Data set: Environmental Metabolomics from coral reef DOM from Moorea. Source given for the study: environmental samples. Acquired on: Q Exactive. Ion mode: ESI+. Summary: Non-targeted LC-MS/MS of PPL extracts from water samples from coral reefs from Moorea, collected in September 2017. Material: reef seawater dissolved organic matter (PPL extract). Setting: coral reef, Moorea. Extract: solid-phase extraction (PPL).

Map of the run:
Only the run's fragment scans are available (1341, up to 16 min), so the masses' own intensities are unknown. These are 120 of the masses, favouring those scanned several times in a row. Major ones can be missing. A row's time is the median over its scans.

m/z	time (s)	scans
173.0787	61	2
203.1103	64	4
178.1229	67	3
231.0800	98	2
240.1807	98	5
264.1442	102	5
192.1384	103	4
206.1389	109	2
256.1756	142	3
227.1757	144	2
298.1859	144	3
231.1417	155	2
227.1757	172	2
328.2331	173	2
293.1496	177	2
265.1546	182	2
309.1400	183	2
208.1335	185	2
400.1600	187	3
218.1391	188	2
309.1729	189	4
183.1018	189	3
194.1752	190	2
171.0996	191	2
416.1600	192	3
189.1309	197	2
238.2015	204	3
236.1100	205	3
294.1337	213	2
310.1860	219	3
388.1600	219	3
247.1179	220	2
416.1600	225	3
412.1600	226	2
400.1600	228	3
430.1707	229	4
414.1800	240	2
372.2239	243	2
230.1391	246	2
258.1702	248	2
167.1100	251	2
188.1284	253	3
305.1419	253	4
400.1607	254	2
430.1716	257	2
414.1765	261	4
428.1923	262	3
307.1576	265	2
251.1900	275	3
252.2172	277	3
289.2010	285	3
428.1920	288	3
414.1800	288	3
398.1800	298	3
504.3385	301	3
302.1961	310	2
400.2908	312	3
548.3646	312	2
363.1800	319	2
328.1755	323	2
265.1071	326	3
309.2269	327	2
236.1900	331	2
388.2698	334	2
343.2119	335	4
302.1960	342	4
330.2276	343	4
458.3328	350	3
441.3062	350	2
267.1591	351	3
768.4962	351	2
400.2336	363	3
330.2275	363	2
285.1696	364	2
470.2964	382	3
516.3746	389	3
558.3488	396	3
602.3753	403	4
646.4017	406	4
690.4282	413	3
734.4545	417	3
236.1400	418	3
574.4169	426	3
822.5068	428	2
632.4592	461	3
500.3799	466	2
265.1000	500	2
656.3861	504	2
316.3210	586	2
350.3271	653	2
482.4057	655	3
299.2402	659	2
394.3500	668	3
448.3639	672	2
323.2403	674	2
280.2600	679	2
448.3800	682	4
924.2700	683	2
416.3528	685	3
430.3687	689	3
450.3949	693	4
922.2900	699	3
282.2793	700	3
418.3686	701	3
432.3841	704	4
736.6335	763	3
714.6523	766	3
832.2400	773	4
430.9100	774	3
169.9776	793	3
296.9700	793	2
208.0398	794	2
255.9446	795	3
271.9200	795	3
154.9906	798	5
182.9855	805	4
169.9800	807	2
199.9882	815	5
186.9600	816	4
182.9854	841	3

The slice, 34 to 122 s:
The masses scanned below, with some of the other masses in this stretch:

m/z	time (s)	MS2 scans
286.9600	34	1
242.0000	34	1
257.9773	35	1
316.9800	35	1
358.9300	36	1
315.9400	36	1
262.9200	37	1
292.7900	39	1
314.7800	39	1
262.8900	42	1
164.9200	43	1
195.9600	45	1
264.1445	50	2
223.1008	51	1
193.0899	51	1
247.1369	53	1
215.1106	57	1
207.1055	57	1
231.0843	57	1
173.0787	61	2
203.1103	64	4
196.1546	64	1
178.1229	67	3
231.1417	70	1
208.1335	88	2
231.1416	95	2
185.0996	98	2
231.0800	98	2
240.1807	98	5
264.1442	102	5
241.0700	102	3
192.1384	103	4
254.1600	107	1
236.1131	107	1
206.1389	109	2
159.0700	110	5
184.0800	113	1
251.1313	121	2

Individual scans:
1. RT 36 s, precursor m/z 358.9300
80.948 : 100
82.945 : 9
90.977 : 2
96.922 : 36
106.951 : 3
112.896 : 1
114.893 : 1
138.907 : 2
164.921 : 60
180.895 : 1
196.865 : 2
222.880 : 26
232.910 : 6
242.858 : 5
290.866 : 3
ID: Likely inorganic or metal-containing ion. (p = 0.80)

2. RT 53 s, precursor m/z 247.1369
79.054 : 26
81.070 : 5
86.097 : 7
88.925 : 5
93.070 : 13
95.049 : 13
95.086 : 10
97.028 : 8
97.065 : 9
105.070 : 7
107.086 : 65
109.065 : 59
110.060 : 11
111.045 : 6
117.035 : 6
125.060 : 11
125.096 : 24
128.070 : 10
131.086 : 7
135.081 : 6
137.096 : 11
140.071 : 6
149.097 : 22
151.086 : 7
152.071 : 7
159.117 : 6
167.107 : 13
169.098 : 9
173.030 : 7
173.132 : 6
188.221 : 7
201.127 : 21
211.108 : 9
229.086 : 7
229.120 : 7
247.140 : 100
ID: Low-mass fragments fit 173.132 C13H17+, 125.096 C8H13O+, 97.065 C6H9O+, 95.086 C7H11+, 81.070 C6H9+.

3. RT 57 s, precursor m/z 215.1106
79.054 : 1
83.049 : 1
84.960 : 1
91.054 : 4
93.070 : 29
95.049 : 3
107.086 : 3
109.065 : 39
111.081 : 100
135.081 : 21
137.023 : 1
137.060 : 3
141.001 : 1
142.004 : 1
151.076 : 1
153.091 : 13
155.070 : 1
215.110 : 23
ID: Ranked ion formulas (unconfirmed): C11H19O2S+, score 0.53. Assuming C11H19O2S+: assigned product ions: 153.091 C9H13O2+, 135.081 C9H11O+, 111.081 C7H11O+, 109.065 C7H9O+, 93.070 C7H9+, 91.054 C7H7+.

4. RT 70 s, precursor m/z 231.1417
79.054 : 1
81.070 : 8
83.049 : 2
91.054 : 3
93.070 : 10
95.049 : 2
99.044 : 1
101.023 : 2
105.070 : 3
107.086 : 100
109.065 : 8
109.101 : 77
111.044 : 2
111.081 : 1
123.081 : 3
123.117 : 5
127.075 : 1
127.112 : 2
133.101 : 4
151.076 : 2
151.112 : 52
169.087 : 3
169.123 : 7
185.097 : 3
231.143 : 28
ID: Tentative composition C12H23O2S+. This spectrum alone may not be enough to confirm it. (p = 0.83).
Annotated peaks:
  81.070 = C6H9+
  93.070 = C7H9+
  107.086 = C8H11+
  109.065 = C7H9O+
  109.101 = C8H13+
  123.117 = C9H15+
  151.112 = C10H15O+
  169.123 = C10H17O2+ loss of C2H6S
  231.143 = C12H23O2S+ (precursor)

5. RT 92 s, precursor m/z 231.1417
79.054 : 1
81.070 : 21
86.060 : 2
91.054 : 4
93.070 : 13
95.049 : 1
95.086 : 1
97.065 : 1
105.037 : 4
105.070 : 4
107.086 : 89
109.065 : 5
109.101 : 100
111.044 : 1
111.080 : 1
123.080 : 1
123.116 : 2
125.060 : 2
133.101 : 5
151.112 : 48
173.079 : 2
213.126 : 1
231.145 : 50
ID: Ranked ion formulas (unconfirmed): C12H23O2S+, score 0.82. Assuming C12H23O2S+: fragment formulas: 151.112 C10H15O+, 133.101 C10H13+, 109.101 C8H13+, 109.065 C7H9O+, 107.086 C8H11+, 105.070 C8H9+, 105.037 C4H9OS+, 93.070 C7H9+, 91.054 C7H7+, 81.070 C6H9+.

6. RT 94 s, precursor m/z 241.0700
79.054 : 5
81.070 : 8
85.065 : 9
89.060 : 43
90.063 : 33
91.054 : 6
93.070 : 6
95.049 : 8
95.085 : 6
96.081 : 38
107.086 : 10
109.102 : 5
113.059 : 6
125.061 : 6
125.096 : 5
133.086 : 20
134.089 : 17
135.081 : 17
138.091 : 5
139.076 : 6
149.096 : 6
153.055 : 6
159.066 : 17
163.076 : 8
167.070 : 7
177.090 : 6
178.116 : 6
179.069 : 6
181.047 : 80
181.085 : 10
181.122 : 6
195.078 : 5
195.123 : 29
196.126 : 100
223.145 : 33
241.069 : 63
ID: Low-mass fragments fit 159.066 C7H11O4+, 153.055 C8H9O3+, 139.076 C8H11O2+, 135.081 C9H11O+, 133.086 C6H13O3+, 107.086 C8H11+, 95.085 C7H11+, 95.049 C6H7O+, 93.070 C7H9+, 91.054 C7H7+, 89.060 C4H9O2+, 85.065 C5H9O+, 81.070 C6H9+, 79.054 C6H7+.

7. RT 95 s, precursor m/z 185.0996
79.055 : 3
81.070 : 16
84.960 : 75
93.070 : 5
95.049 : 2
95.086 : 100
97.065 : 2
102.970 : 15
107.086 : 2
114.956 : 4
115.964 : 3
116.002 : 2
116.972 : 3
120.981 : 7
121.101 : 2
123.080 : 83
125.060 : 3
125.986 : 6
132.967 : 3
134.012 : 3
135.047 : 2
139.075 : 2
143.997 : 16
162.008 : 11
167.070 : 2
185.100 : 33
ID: Tentative composition C10H17OS+. This spectrum alone may not be enough to confirm it. (p = 0.84).
Annotated peaks:
  81.070 = C6H9+
  93.070 = C7H9+ loss of C3H8OS
  95.086 = C7H11+ loss of C3H6OS
  123.080 = C8H11O+ loss of C2H6S
  185.100 = C10H17OS+ (precursor)

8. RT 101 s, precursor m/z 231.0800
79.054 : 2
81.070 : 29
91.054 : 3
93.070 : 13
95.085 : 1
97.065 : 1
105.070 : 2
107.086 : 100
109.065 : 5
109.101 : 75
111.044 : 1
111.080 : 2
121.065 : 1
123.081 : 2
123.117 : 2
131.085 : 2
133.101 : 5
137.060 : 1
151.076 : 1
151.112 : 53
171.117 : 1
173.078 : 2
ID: Low-mass fragments fit 151.112 C10H15O+, 133.101 C10H13+, 109.101 C8H13+, 109.065 C7H9O+, 107.086 C8H11+, 93.070 C7H9+, 81.070 C6H9+.

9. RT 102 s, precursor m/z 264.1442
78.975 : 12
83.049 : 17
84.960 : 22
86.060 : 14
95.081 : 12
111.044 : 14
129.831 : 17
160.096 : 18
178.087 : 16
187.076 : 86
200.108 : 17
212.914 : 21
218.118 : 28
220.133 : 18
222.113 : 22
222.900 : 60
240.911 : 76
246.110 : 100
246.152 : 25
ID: Composition C11H22NO6+; not identified further. This scan alone may not settle the call.

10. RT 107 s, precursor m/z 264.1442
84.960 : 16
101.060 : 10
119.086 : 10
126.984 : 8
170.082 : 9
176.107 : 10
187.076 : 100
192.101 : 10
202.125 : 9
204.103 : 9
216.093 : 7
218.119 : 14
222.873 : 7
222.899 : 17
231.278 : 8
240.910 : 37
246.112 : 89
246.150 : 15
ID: Composition C11H22NO6+; not identified further. This scan alone may not settle the call.

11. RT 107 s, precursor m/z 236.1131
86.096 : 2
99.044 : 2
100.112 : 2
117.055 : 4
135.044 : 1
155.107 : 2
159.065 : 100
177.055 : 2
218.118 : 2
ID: [M+NH4]+ of C9H14O6, probably triacetin, CC(=O)OCC(COC(C)=O)OC(C)=O. (p = 0.80).
Annotated peaks:
  117.055 = C5H9O3+
  159.065 = C7H11O4+ loss of C2H7NO2
Candidates for C9H14O6 [M+NH4]+, with the chance of each:
  0.80 triacetin, CC(=O)OCC(COC(C)=O)OC(C)=O
  0.04 1,1-diacetyloxypropan-2-yl acetate, CC(=O)OC(C)C(OC(C)=O)OC(C)=O
  0.16 none of these

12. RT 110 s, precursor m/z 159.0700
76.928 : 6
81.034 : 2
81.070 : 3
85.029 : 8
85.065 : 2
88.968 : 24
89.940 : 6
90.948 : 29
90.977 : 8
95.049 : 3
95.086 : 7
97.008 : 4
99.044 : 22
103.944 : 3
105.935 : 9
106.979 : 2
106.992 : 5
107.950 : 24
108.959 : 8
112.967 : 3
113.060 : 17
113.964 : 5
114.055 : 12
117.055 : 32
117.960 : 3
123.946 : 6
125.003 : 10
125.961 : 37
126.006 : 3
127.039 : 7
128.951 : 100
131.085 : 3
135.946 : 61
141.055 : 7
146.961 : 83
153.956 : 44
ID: Likely inorganic or metal-containing ion. This scan alone may not settle the call. (p = 0.78)

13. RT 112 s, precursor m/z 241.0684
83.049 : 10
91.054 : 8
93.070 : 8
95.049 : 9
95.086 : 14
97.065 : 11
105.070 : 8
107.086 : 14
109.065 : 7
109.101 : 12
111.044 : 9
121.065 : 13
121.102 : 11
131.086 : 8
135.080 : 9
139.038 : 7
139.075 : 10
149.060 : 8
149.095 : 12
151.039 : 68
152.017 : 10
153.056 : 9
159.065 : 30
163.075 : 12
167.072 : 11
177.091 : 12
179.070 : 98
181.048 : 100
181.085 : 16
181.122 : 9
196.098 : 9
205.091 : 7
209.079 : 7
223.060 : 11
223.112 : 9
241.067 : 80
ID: Tentatively triacetin, CC(=O)OCC(COC(C)=O)OC(C)=O or a related isomer (C9H14O6, [M+Na]+). (p = 0.64).
Annotated peaks:
  83.049 = C5H7O+
  91.054 = C7H7+
  93.070 = C7H9+
  95.049 = C6H7O+
  95.086 = C7H11+
  97.065 = C6H9O+
  105.070 = C8H9+
  109.065 = C7H9O+
  111.044 = C6H7O2+
  121.065 = C8H9O+
  139.038 = C7H7O3+
  139.075 = C8H11O2+
  149.060 = C9H9O2+
  151.039 = C8H7O3+
  153.056 = C8H9O3+
  159.065 = C7H11O4+ loss of C2H3NaO2
  181.048 = C7H10NaO4+ loss of C2H4O2
  241.067 = C9H14NaO6+ (precursor)
Candidates for C9H14O6 [M+Na]+, with the chance of each:
  0.11 triacetin, CC(=O)OCC(COC(C)=O)OC(C)=O
  0.89 none of these

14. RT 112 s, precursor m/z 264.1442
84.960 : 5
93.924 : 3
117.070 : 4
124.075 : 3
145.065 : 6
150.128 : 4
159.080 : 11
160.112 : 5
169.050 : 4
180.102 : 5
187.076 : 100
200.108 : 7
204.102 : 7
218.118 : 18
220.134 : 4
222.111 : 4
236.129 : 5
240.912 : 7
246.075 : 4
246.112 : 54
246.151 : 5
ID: Composition C11H22NO6+; not identified further. This scan alone may not settle the call.

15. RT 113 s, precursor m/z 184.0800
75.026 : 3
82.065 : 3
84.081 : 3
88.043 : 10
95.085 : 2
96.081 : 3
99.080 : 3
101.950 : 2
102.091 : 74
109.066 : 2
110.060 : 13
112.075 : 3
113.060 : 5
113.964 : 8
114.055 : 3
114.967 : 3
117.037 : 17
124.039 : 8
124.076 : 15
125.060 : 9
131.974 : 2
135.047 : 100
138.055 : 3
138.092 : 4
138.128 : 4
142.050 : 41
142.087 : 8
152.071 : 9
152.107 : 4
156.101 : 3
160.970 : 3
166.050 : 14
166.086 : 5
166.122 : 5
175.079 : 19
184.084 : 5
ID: Low-mass fragments fit 124.076 C7H10NO+, 110.060 C6H8NO+.

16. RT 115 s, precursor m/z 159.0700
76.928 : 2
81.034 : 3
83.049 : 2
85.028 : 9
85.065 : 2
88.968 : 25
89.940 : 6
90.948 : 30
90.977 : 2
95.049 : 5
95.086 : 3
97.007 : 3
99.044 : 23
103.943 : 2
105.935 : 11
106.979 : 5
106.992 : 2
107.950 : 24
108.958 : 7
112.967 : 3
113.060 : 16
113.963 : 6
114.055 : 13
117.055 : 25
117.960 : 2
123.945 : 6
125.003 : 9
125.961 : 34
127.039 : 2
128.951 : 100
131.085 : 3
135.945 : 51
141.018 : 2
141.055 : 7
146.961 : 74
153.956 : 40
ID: Likely inorganic or metal-containing ion. This scan alone may not settle the call. (p = 0.78)

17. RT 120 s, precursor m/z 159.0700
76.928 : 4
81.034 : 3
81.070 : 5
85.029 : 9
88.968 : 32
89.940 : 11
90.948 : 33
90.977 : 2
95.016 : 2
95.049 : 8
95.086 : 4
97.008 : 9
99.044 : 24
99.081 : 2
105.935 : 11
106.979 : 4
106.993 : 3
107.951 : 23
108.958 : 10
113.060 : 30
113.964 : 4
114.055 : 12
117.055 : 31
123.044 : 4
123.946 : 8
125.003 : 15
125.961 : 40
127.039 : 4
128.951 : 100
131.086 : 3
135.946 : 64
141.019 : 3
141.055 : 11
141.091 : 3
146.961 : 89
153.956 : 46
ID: Likely inorganic or metal-containing ion. This scan alone may not settle the call. (p = 0.78)

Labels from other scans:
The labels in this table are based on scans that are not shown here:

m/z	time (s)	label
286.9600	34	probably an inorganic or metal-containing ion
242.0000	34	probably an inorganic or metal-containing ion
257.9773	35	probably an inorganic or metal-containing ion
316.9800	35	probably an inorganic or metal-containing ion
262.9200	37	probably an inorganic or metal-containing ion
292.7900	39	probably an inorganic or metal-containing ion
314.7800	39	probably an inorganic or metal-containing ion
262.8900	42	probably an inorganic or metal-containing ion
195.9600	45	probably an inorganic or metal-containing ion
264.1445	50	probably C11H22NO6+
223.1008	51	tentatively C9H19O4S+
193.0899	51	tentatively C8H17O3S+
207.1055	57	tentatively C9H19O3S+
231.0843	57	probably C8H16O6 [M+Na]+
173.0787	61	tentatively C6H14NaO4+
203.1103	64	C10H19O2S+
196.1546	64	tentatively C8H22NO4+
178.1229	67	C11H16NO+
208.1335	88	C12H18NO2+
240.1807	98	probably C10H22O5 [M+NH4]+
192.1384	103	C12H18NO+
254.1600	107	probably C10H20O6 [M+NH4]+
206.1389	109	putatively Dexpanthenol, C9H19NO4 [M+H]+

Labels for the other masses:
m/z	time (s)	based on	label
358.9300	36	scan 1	probably an inorganic or metal-containing ion
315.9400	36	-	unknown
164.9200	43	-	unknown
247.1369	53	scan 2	unknown
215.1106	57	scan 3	unknown
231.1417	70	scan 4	tentatively C12H23O2S+
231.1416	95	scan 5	unknown
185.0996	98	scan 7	tentatively C10H17OS+
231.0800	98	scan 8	unknown
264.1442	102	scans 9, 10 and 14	probably C11H22NO6+
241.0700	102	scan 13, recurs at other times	tentatively triacetin or an isomer, C9H14O6 [M+Na]+ (perhaps background, or a peak's tail)
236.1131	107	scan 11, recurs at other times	likely triacetin, C9H14O6 [M+NH4]+ (perhaps background, or a peak's tail)
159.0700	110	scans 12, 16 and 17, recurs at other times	probably an inorganic or metal-containing ion (perhaps background, or a peak's tail)
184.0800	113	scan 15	unknown
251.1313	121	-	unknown